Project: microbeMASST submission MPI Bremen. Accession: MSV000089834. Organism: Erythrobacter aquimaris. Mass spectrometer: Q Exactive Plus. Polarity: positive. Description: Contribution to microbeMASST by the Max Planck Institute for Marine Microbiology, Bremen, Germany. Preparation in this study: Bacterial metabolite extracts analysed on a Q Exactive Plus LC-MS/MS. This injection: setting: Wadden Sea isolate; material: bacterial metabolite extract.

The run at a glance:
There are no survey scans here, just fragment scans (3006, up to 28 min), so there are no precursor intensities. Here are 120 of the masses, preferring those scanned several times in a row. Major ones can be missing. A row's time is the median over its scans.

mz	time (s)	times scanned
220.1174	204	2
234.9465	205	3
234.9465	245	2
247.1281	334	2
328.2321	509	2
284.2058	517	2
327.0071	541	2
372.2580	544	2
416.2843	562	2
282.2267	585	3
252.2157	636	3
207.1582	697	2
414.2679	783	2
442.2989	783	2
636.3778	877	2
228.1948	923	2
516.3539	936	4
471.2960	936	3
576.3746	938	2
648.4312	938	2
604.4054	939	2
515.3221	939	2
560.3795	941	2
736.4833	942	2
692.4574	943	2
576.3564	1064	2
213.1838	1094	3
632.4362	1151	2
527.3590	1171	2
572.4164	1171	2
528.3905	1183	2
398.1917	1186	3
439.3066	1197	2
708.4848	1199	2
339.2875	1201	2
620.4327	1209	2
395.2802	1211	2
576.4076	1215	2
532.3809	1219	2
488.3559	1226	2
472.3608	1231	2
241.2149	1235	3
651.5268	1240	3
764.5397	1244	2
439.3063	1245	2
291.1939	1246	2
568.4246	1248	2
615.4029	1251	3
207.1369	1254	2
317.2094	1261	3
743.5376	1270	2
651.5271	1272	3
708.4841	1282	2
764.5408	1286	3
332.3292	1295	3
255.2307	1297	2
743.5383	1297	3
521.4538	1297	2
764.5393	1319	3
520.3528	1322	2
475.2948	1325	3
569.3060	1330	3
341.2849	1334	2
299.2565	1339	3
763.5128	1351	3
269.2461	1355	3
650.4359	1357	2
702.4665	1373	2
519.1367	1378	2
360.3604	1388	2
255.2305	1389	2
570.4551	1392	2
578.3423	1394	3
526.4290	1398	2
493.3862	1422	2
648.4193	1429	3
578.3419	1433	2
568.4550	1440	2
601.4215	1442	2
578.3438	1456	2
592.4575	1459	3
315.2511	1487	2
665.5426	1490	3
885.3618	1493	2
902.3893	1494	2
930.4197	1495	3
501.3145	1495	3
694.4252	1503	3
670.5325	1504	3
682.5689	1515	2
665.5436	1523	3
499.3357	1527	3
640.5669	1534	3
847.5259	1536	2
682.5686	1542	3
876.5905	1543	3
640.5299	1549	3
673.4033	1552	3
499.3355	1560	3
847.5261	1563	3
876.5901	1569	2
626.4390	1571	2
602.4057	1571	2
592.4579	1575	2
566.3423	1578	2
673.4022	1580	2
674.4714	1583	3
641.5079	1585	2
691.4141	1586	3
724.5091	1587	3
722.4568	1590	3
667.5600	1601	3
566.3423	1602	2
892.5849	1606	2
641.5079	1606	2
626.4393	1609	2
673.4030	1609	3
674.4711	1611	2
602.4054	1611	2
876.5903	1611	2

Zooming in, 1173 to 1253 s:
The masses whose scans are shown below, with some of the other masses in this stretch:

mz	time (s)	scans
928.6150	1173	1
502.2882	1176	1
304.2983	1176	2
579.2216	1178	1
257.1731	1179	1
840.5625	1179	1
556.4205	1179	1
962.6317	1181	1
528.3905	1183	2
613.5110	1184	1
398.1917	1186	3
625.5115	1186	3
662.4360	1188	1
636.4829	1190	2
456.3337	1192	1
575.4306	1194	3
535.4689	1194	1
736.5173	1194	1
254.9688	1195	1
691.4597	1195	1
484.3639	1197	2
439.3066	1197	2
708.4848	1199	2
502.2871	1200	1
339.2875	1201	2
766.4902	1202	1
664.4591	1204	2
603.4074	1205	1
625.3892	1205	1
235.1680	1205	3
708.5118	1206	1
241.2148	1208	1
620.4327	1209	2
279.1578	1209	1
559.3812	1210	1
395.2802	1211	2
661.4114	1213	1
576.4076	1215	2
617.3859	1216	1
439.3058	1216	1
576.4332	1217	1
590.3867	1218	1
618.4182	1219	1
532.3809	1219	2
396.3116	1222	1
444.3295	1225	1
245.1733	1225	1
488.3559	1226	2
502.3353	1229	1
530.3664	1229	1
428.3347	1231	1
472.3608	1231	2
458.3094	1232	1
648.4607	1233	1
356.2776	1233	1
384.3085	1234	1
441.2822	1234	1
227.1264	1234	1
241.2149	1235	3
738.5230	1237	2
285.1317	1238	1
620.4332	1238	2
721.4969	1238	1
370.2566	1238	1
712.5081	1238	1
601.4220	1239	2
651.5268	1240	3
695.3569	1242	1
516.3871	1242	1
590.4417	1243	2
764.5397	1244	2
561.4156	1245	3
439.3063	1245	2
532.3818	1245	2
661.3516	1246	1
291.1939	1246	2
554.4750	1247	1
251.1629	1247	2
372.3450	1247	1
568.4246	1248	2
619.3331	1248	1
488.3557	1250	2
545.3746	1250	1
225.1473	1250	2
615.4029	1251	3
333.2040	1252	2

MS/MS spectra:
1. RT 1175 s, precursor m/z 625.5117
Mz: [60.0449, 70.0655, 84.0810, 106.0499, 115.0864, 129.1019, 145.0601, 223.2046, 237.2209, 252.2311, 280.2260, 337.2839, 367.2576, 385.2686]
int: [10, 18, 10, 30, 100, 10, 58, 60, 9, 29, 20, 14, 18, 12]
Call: Ion C36H69N2O6+, likely [M+H]+ of C36H68N2O6; structure open.
Peak assignments: 60.0449 C2H6NO+; 70.0655 C4H8N+; 84.0810 C5H10N+; 106.0499 C3H8NO3+; 115.0864 C5H11N2O+; 129.1019 C6H13N2O+; 145.0601 C5H9N2O3+; 223.2046 C15H27O+; 237.2209 C16H29O+; 252.2311 C16H30NO+; 280.2260 C17H30NO2+; 337.2839 C20H37N2O2+; 367.2576 C20H35N2O4+; 385.2686 C20H37N2O5+

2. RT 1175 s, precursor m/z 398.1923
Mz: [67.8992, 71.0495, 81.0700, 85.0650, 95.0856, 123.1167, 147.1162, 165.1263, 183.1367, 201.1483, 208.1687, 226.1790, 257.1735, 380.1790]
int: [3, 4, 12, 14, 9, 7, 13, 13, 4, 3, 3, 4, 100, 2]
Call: Tentative composition C16H33NO8P+.
Peak assignments: 71.0495 C4H7O+; 81.0700 C6H9+; 85.0650 C5H9O+; 95.0856 C7H11+; 123.1167 C9H15+; 147.1162 C11H15+; 165.1263 C11H17O+; 183.1367 C11H19O2+; 257.1735 C14H25O4+

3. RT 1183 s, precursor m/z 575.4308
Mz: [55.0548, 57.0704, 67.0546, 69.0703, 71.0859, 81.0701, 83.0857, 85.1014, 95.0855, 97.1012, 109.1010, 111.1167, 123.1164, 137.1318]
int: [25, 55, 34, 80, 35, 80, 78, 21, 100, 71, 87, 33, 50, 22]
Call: Tentative composition C32H63O6S+. Another ion of the same compound would help confirm this.
Peak assignments: 55.0548 C4H7+; 57.0704 C4H9+; 67.0546 C5H7+; 69.0703 C5H9+; 71.0859 C5H11+; 81.0701 C6H9+; 83.0857 C6H11+; 85.1014 C6H13+; 95.0855 C7H11+; 97.1012 C7H13+; 109.1010 C8H13+; 111.1167 C8H15+; 123.1164 C9H15+; 137.1318 C10H17+

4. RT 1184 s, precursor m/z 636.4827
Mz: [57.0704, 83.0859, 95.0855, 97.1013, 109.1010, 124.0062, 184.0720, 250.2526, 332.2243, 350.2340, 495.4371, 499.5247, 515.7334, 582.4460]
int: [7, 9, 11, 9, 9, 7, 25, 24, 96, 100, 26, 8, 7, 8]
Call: Tentative composition C34H70NO7S+.
Peak assignments: 57.0704 C4H9+; 83.0859 C6H11+; 95.0855 C7H11+; 97.1013 C7H13+; 109.1010 C8H13+; 124.0062 C2H6NO3S+; 250.2526 C17H32N+; 332.2243 C17H34NO3S+; 350.2340 C17H36NO4S+

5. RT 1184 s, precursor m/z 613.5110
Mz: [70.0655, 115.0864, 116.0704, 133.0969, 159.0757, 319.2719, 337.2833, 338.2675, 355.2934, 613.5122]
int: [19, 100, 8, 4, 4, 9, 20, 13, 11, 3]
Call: Ion C35H69N2O6+, likely [M+H]+ of C35H68N2O6; structure open. Class: Carboxylic acids and derivatives.
Chance of each structure for C35H68N2O6 [M+H]+: CC(C)CCCCCCCCCC(O)CC(=O)OC(CCCCCCCCCC(C)C)CC(=O)NC(CCCN)C(=O)O (in silico) (0.13); something else (0.87)
Peak assignments: 70.0655 C4H8N+; 115.0864 C5H11N2O+; 116.0704 C5H10NO2+; 133.0969 C5H13N2O2+; 337.2833 C20H37N2O2+; 338.2675 C20H36NO3+; 355.2934 C20H39N2O3+; 613.5122 precursor

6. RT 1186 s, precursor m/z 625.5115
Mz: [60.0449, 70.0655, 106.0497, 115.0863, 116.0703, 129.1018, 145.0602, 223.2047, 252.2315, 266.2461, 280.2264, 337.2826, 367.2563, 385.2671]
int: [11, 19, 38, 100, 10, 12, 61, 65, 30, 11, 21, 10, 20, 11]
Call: Ion C36H69N2O6+, likely [M+H]+ of C36H68N2O6; structure open. Class: Carboxylic acids and derivatives.
Peak assignments: 60.0449 C2H6NO+; 70.0655 C4H8N+; 106.0497 C3H8NO3+; 115.0863 C5H11N2O+; 116.0703 C5H10NO2+; 129.1018 C6H13N2O+; 145.0602 C5H9N2O3+; 223.2047 C15H27O+; 252.2315 C16H30NO+; 266.2461 C17H32NO+; 280.2264 C17H30NO2+

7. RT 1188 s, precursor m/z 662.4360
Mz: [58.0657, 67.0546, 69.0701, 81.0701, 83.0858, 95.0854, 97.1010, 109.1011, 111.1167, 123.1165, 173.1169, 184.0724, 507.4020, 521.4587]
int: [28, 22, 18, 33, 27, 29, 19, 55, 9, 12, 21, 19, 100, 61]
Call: Ion C34H65NO9P+, likely [M+H]+ of C34H64NO9P; structure open. Class: Glycerophospholipids.
Peak assignments: 58.0657 C3H8N+; 67.0546 C5H7+; 69.0701 C5H9+; 81.0701 C6H9+; 83.0858 C6H11+; 95.0854 C7H11+; 97.1010 C7H13+; 109.1011 C8H13+; 111.1167 C8H15+; 123.1165 C9H15+; 173.1169 C9H17O3+; 184.0724 C5H15NO4P+; 507.4020 C31H55O5+

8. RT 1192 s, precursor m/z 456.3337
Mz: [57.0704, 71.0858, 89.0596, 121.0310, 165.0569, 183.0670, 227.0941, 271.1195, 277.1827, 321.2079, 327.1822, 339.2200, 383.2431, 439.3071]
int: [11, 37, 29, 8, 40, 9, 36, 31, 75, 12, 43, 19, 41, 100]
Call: By mass alone: 89.0596 C4H9O2+, 71.0858 C5H11+, 57.0704 C4H9+. Possible markers: 89.0596 (polyethylene glycol unit).

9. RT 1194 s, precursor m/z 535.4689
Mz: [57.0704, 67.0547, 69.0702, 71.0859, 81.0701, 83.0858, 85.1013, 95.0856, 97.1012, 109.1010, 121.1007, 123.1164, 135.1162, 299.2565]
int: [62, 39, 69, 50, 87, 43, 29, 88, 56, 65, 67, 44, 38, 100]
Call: Ion formula C34H63O4+; adduct and structure open. Class: Glycerolipids.
Peak assignments: 57.0704 C4H9+; 67.0547 C5H7+; 69.0702 C5H9+; 71.0859 C5H11+; 81.0701 C6H9+; 83.0858 C6H11+; 85.1013 C6H13+; 95.0856 C7H11+; 97.1012 C7H13+; 109.1010 C8H13+; 121.1007 C9H13+; 123.1164 C9H15+; 135.1162 C10H15+; 299.2565 C18H35O3+

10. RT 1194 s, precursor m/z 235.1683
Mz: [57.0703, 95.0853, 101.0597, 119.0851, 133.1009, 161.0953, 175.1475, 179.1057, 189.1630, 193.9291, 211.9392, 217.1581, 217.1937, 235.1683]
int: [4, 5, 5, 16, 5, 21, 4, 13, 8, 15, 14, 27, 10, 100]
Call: Ion formula C15H23O2+; adduct and structure open.
Peak assignments: 57.0703 C4H9+; 95.0853 C7H11+; 101.0597 C5H9O2+; 119.0851 C9H11+; 133.1009 C10H13+; 161.0953 C11H13O+ (loss of C4H10O); 175.1475 C13H19+ (loss of C2H4O2); 179.1057 C11H15O2+ (loss of C4H8); 189.1630 C14H21+ (loss of CH2O2); 217.1581 C15H21O+ (loss of H2O); 235.1683 precursor

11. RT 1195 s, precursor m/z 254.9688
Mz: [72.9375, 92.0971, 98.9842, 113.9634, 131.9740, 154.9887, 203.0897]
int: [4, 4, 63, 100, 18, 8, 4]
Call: Reads as inorganic or metal-containing ion.

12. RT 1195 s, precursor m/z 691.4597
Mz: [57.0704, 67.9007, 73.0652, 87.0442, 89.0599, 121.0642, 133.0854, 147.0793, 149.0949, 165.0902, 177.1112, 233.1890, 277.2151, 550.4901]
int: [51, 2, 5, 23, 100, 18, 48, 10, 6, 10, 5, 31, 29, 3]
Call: Tentatively Octoxynol-11, CC(C)(C)CC(C)(C)c1ccc(OCCOCCOCCOCCOCCOCCOCCOCCOCCOCCOCCO)cc1 (C36H66O12, [M+H]+). Class: Benzene and substituted derivatives.
Chance of each structure for C36H66O12 [M+H]+: Octoxynol-11, CC(C)(C)CC(C)(C)c1ccc(OCCOCCOCCOCCOCCOCCOCCOCCOCCOCCOCCO)cc1 (0.53); CCCCCCCCc1ccc(OCCOCCOCCOCCOCCOCCOCCOCCOCCOCCOCCO)cc1 (0.05); something else (0.42)
Peak assignments: 57.0704 C4H9+; 73.0652 C4H9O+; 87.0442 C4H7O2+; 89.0599 C4H9O2+; 121.0642 C8H9O+; 133.0854 C6H13O3+; 147.0793 C10H11O+; 149.0949 C10H13O+; 165.0902 C10H13O2+; 177.1112 C8H17O4+; 233.1890 C16H25O+; 277.2151 C18H29O2+

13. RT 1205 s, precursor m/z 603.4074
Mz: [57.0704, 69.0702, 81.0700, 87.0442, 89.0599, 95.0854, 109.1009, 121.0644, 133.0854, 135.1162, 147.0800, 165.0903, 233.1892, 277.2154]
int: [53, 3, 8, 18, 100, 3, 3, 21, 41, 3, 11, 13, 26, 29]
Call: Tentatively Igepal CA, CC(C)(C)CC(C)(C)c1ccc(OCCOCCOCCOCCOCCOCCOCCOCCOCCO)cc1 (C32H58O10, [M+H]+).
Chance of each structure for C32H58O10 [M+H]+: Igepal CA, CC(C)(C)CC(C)(C)c1ccc(OCCOCCOCCOCCOCCOCCOCCOCCOCCO)cc1 (0.56); something else (0.44)
Peak assignments: 57.0704 C4H9+; 81.0700 C6H9+; 87.0442 C4H7O2+; 89.0599 C4H9O2+; 121.0644 C8H9O+; 133.0854 C6H13O3+; 147.0800 C10H11O+; 165.0903 C10H13O2+; 233.1892 C16H25O+; 277.2154 C18H29O2+

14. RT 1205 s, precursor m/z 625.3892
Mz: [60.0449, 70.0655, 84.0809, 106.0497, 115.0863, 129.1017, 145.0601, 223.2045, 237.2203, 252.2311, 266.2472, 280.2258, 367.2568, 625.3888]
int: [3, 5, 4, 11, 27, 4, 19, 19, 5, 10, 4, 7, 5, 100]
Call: Appears at about the same time as scan 13, and together they fit one molecule, C32H58O10, as [M+H]+ there and [M+Na]+ here. Going by this scan only: By mass alone: 145.0601 C5H9N2O3+, 115.0863 C5H11N2O+, 106.0497 C3H8NO3+, 84.0809 C5H10N+, 70.0655 C4H8N+, 60.0449 C2H6NO+. Possible markers: 70.0655 (proline immonium).

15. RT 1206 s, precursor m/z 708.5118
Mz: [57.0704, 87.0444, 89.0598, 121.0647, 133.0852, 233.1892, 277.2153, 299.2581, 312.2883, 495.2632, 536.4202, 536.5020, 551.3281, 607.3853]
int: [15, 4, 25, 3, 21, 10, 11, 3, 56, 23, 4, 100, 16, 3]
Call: By mass alone: 89.0598 C4H9O2+, 57.0704 C4H9+. Possible markers: 89.0598 (polyethylene glycol unit).

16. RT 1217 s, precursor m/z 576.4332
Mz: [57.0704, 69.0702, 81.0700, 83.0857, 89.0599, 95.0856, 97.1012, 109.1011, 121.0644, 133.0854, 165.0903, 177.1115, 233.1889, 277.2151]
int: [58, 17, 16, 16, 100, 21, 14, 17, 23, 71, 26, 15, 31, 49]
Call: By mass alone: 121.0644 C8H9O+, 109.1011 C8H13+, 97.1012 C7H13+, 95.0856 C7H11+, 89.0599 C4H9O2+, 83.0857 C6H11+, 81.0700 C6H9+, 69.0702 C5H9+, 57.0704 C4H9+. Possible markers: 89.0599 (polyethylene glycol unit).

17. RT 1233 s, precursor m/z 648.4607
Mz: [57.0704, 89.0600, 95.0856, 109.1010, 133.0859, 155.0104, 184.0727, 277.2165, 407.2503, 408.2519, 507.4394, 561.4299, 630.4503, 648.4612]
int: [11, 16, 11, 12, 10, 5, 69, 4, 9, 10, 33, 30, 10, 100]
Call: By mass alone: 133.0859 C6H13O3+, 109.1010 C8H13+, 95.0856 C7H11+, 89.0600 C4H9O2+, 57.0704 C4H9+. Possible markers: 89.0600 (polyethylene glycol unit).

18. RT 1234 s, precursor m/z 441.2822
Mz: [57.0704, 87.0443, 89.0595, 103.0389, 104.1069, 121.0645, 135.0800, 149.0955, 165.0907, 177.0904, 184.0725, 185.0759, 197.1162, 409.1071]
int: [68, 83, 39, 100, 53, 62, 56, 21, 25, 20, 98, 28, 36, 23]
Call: By mass alone: 121.0645 C8H9O+, 104.1069 C5H14NO+, 103.0389 C4H7O3+, 89.0595 C4H9O2+, 87.0443 C4H7O2+, 57.0704 C4H9+. Possible markers: 104.1069 (choline), 89.0595 (polyethylene glycol unit).

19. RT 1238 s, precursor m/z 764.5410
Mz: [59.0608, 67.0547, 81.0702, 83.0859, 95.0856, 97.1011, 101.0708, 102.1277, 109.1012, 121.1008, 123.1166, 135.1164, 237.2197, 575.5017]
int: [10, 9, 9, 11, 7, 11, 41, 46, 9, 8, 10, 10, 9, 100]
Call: Ion formula C40H79NO10P+; adduct and structure open. Class: Glycerophospholipids.
Peak assignments: 67.0547 C5H7+; 81.0702 C6H9+; 83.0859 C6H11+; 95.0856 C7H11+; 97.1011 C7H13+; 109.1012 C8H13+; 121.1008 C9H13+; 123.1166 C9H15+; 135.1164 C10H15+; 575.5017 C37H67O4+

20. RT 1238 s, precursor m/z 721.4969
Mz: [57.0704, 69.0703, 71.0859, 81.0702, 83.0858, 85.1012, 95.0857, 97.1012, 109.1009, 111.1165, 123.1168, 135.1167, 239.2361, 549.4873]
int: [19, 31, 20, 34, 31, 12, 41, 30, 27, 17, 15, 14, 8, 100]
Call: Ion C38H74O10P+, likely [M+H]+ of C38H73O10P; structure open. Class: Glycerophospholipids.
Peak assignments: 57.0704 C4H9+; 69.0703 C5H9+; 71.0859 C5H11+; 81.0702 C6H9+; 83.0858 C6H11+; 85.1012 C6H13+; 95.0857 C7H11+; 97.1012 C7H13+; 109.1009 C8H13+; 111.1165 C8H15+; 123.1168 C9H15+; 135.1167 C10H15+; 239.2361 C16H31O+; 549.4873 C35H65O4+

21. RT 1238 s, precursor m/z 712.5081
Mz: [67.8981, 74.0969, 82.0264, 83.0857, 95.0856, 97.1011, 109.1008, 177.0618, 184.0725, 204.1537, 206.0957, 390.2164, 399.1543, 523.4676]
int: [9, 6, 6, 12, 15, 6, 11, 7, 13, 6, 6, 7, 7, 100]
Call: PG 30:0, C36H71O10P, [M+NH4]+; phosphatidylglycerol (or its isomer BMP) by its class-specific fragments. Sum composition; the individual chains are not resolved.
Peak assignments: 74.0969 C4H12N+; 83.0857 C6H11+; 95.0856 C7H11+; 97.1011 C7H13+; 109.1008 C8H13+; 206.0957 C15H12N+

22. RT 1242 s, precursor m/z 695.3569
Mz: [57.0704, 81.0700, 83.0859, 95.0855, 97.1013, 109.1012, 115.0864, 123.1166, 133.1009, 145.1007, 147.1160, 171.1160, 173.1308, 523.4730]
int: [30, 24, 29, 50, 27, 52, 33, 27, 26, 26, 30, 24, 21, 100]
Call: By mass alone: 171.1160 C13H15+, 147.1160 C11H15+, 145.1007 C11H13+, 133.1009 C10H13+, 123.1166 C9H15+, 115.0864 C5H11N2O+, 109.1012 C8H13+, 97.1013 C7H13+, 95.0855 C7H11+, 83.0859 C6H11+, 81.0700 C6H9+, 57.0704 C4H9+.

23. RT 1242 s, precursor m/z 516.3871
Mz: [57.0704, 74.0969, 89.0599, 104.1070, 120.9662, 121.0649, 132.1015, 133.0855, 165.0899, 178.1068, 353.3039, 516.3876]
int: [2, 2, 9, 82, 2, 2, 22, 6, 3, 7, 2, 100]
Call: Likely LDGCC 18:1, CCCCCCCCC=CCCCCCCCC(=O)OCC(O)COC(OCC[N+](C)(C)C)C(=O)[O-] or a close isomer (C28H53NO7, [M+H]+).
Chance of each structure for C28H53NO7 [M+H]+: LDGCC 18:1, CCCCCCCCC=CCCCCCCCC(=O)OCC(O)COC(OCC[N+](C)(C)C)C(=O)[O-] (0.30); something else (0.70)
Peak assignments: 104.1070 C5H14NO+; 132.1015 C6H14NO2+; 178.1068 C7H16NO4+; 516.3876 precursor

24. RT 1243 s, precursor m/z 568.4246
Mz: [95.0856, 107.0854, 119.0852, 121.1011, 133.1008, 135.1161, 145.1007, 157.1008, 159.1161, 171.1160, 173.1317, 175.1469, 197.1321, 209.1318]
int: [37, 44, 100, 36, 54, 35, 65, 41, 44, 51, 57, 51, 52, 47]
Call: By mass alone: 173.1317 C13H17+, 171.1160 C13H15+, 159.1161 C12H15+, 157.1008 C12H13+, 145.1007 C11H13+, 135.1161 C10H15+, 133.1008 C10H13+, 121.1011 C9H13+, 119.0852 C9H11+, 107.0854 C8H11+, 95.0856 C7H11+.

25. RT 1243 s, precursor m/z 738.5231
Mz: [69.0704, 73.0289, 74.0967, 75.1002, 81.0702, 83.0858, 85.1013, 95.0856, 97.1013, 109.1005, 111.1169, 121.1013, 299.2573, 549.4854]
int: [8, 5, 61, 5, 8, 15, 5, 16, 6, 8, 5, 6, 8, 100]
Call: Ion formula C38H77NO10P+; adduct and structure open. Class: Glycerophospholipids.
Peak assignments: 69.0704 C5H9+; 73.0289 C3H5O2+; 81.0702 C6H9+; 83.0858 C6H11+; 85.1013 C6H13+; 95.0856 C7H11+; 97.1013 C7H13+; 109.1005 C8H13+; 111.1169 C8H15+; 121.1013 C9H13+; 299.2573 C18H35O3+; 549.4854 C35H65O4+

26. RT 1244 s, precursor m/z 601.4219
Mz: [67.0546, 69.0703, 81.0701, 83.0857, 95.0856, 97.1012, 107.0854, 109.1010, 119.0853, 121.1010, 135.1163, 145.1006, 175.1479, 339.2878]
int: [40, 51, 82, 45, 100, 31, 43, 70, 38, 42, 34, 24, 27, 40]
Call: Tentative composition C40H57O4+. The call may need more than this one scan.
Peak assignments: 67.0546 C5H7+; 69.0703 C5H9+; 81.0701 C6H9+; 83.0857 C6H11+; 95.0856 C7H11+; 97.1012 C7H13+; 107.0854 C8H11+; 109.1010 C8H13+; 119.0853 C9H11+; 121.1010 C9H13+; 135.1163 C10H15+; 145.1006 C11H13+; 175.1479 C13H19+; 339.2878 C21H39O3+

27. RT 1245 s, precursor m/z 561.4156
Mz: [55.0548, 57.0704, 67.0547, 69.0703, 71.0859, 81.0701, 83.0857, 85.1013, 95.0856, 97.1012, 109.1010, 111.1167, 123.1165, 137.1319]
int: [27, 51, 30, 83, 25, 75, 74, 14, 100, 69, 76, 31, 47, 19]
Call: Tentative composition C31H61O6S+. Another ion of the same compound would help confirm this.
Peak assignments: 55.0548 C4H7+; 57.0704 C4H9+; 67.0547 C5H7+; 69.0703 C5H9+; 71.0859 C5H11+; 81.0701 C6H9+; 83.0857 C6H11+; 85.1013 C6H13+; 95.0856 C7H11+; 97.1012 C7H13+; 109.1010 C8H13+; 111.1167 C8H15+; 123.1165 C9H15+; 137.1319 C10H17+

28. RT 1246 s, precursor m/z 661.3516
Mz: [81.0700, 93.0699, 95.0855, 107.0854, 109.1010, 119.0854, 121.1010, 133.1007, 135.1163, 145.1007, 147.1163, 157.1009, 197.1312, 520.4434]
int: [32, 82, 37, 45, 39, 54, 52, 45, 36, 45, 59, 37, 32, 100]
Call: By mass alone: 157.1009 C12H13+, 147.1163 C11H15+, 145.1007 C11H13+, 135.1163 C10H15+, 133.1007 C10H13+, 121.1010 C9H13+, 119.0854 C9H11+, 109.1010 C8H13+, 107.0854 C8H11+, 95.0855 C7H11+, 93.0699 C7H9+, 81.0700 C6H9+.

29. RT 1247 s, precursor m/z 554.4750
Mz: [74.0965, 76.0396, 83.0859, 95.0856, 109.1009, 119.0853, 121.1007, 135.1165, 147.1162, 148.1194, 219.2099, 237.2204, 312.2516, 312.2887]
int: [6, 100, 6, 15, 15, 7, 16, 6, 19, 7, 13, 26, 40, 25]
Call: Ion formula C33H64NO5+; adduct and structure open.
Peak assignments: 74.0965 C4H12N+; 76.0396 C2H6NO2+; 83.0859 C6H11+; 95.0856 C7H11+; 109.1009 C8H13+; 119.0853 C9H11+; 121.1007 C9H13+; 135.1165 C10H15+; 147.1162 C11H15+; 219.2099 C16H27+; 237.2204 C16H29O+; 312.2516 C18H34NO3+; 312.2887 C19H38NO2+

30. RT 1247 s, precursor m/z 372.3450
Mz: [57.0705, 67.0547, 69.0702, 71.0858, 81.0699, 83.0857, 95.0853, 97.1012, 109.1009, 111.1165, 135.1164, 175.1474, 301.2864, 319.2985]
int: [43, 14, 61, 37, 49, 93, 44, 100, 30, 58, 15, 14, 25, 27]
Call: Ion formula C22H46NO3+; adduct and structure open.
Peak assignments: 57.0705 C4H9+; 67.0547 C5H7+; 69.0702 C5H9+; 71.0858 C5H11+; 81.0699 C6H9+; 83.0857 C6H11+; 95.0853 C7H11+; 97.1012 C7H13+; 109.1009 C8H13+; 111.1165 C8H15+; 135.1164 C10H15+; 175.1474 C13H19+; 319.2985 C22H39O+ (loss of 2 H2O + NH3)

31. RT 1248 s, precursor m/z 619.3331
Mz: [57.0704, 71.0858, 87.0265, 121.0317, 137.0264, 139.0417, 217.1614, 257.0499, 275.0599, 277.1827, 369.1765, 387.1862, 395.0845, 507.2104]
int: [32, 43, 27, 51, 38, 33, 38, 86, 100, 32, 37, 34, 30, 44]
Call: By mass alone: 71.0858 C5H11+, 57.0704 C4H9+.

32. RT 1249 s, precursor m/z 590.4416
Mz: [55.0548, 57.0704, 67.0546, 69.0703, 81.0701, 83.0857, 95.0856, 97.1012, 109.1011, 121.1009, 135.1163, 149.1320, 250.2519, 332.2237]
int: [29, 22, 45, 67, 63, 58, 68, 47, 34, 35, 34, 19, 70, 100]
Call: Ion C32H64NO6S+, likely [M+H]+ of C32H63NO6S; structure open.
Peak assignments: 55.0548 C4H7+; 57.0704 C4H9+; 67.0546 C5H7+; 69.0703 C5H9+; 81.0701 C6H9+; 83.0857 C6H11+; 95.0856 C7H11+; 97.1012 C7H13+; 109.1011 C8H13+; 121.1009 C9H13+; 135.1163 C10H15+; 149.1320 C11H17+; 250.2519 C17H32N+; 332.2237 C17H34NO3S+

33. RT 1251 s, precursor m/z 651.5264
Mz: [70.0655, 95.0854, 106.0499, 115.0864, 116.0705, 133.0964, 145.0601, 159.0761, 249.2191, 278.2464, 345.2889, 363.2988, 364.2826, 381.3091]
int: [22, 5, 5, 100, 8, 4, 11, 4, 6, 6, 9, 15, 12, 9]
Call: By mass alone: 145.0601 C5H9N2O3+, 116.0705 C5H10NO2+, 115.0864 C5H11N2O+, 106.0499 C3H8NO3+, 70.0655 C4H8N+. Possible markers: 70.0655 (proline immonium). Ranked ion formulas (unconfirmed): C38H71N2O6+ 0.41.

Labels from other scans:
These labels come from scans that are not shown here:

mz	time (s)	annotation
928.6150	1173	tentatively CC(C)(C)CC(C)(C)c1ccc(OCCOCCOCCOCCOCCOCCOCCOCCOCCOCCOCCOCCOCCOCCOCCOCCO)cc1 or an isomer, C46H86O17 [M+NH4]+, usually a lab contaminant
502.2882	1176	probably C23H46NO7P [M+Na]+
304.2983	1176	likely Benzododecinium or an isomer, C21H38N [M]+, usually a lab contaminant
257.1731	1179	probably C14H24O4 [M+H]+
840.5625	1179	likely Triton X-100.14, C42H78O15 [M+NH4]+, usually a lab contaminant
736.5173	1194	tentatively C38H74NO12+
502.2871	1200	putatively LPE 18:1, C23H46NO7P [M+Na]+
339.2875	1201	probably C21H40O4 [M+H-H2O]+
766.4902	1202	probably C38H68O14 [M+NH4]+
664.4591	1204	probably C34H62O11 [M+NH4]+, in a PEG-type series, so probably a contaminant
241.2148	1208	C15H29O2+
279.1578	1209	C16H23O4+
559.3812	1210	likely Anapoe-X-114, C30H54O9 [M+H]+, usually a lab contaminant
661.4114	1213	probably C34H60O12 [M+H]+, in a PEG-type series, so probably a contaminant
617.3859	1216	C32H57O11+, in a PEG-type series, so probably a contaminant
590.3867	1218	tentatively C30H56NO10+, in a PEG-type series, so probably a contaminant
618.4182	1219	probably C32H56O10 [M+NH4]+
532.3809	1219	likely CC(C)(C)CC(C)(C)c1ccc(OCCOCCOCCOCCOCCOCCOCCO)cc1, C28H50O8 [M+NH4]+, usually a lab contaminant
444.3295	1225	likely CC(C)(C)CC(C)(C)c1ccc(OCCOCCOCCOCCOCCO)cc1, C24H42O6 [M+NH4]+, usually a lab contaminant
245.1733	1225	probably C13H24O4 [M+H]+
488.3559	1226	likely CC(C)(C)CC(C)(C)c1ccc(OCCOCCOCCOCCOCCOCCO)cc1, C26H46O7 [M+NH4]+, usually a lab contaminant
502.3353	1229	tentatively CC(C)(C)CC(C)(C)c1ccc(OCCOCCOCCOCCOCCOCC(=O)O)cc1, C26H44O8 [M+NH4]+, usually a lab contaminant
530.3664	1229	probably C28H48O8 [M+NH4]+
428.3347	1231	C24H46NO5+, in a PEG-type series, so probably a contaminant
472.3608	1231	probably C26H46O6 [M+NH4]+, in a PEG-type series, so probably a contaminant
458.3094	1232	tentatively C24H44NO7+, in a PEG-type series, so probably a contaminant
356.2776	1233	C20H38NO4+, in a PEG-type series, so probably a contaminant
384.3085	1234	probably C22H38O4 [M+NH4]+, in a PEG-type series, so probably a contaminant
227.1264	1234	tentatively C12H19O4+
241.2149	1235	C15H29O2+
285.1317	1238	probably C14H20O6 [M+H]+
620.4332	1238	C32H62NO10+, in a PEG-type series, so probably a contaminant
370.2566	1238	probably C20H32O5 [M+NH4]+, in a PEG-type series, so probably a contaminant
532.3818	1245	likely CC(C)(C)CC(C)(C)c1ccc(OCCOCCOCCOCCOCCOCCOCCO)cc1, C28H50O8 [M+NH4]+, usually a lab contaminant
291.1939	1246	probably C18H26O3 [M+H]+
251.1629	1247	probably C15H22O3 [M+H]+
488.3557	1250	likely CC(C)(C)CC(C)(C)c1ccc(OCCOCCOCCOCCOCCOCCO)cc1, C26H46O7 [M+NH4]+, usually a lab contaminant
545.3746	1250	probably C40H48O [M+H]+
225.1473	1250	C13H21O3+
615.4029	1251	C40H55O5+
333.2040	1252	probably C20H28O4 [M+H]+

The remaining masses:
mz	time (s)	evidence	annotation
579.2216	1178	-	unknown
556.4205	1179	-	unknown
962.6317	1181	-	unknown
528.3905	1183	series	probably a PEG-type polymer or detergent, in a series 44.026 Da apart in neutral mass
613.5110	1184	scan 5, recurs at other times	probably C35H68N2O6 [M+H]+ (perhaps background, or a peak's tail)
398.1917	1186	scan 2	tentatively C16H33NO8P+
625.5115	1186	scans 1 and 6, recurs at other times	probably C36H68N2O6 [M+H]+ (perhaps background, or a peak's tail)
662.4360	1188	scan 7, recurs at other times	probably C34H64NO9P [M+H]+ (perhaps background, or a peak's tail)
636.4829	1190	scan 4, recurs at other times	tentatively C34H70NO7S+ (perhaps background, or a peak's tail)
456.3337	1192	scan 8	unknown
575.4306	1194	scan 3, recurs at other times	tentatively C32H63O6S+ (perhaps background, or a peak's tail)
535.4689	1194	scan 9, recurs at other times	C34H63O4+ (perhaps background, or a peak's tail)
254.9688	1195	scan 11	probably an inorganic or metal-containing ion
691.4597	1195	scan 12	tentatively Octoxynol-11, C36H66O12 [M+H]+, usually a lab contaminant
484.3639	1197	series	probably a PEG-type polymer or detergent, in a series 44.026 Da apart in neutral mass
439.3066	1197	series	probably a PEG-type polymer or detergent, in a series 44.026 Da apart in neutral mass
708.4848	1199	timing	probably [M+NH4]+ of the molecule that gives 691.4597 (tentatively Octoxynol-11), usually a lab contaminant
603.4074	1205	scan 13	tentatively Igepal CA, C32H58O10 [M+H]+, usually a lab contaminant
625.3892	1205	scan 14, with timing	probably [M+Na]+ of the molecule that gives 603.4074 (tentatively Igepal CA), usually a lab contaminant
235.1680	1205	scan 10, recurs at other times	C15H23O2+ (perhaps background, or a peak's tail)
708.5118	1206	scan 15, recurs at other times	unknown (perhaps background, or a peak's tail)
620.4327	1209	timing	probably [M+NH4]+ of the molecule that gives 603.4074 (tentatively Igepal CA), usually a lab contaminant
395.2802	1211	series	probably a PEG-type polymer or detergent, in a series 44.026 Da apart in neutral mass
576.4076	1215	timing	probably [M+NH4]+ of the molecule that gives 559.3812 (likely Anapoe-X-114), usually a lab contaminant
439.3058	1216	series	probably a PEG-type polymer or detergent, in a series 44.026 Da apart in neutral mass
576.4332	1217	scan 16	unknown
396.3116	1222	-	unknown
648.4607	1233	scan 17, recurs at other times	unknown (perhaps background, or a peak's tail)
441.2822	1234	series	probably a PEG-type polymer or detergent, in a series 44.026 Da apart in neutral mass
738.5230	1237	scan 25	C38H77NO10P+
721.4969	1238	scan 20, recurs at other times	probably C38H73O10P [M+H]+ (perhaps background, or a peak's tail)
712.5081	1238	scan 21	PG 30:0 or its isomer BMP, C36H71O10P [M+NH4]+
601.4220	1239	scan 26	tentatively C40H57O4+
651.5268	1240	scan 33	unknown
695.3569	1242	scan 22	unknown
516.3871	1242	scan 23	likely LDGCC 18:1 or an isomer, C28H53NO7 [M+H]+, though it lies in a PEG-type series
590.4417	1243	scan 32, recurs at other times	probably C32H63NO6S [M+H]+ (perhaps background, or a peak's tail)
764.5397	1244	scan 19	C40H79NO10P+
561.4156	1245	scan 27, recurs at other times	tentatively C31H61O6S+ (perhaps background, or a peak's tail)
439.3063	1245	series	probably a PEG-type polymer or detergent, in a series 44.026 Da apart in neutral mass
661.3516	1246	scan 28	unknown
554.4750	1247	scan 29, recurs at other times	C33H64NO5+ (perhaps background, or a peak's tail)
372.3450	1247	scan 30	C22H46NO3+
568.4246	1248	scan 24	unknown
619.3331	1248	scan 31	unknown

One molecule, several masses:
- At 1195 s, 2 masses probably come from one molecule, tentatively Octoxynol-11 (C36H66O12), usually a lab contaminant: 691.4597 [M+H]+ and 708.4848 [M+NH4]+.
- At 1205 s, 3 masses probably come from one molecule, tentatively Igepal CA (C32H58O10), usually a lab contaminant: 603.4074 [M+H]+, 625.3892 [M+Na]+ and 620.4327 [M+NH4]+.
- At 1210 s, 2 masses probably come from one molecule, likely Anapoe-X-114 (C30H54O9), usually a lab contaminant: 559.3812 [M+H]+ and 576.4076 [M+NH4]+.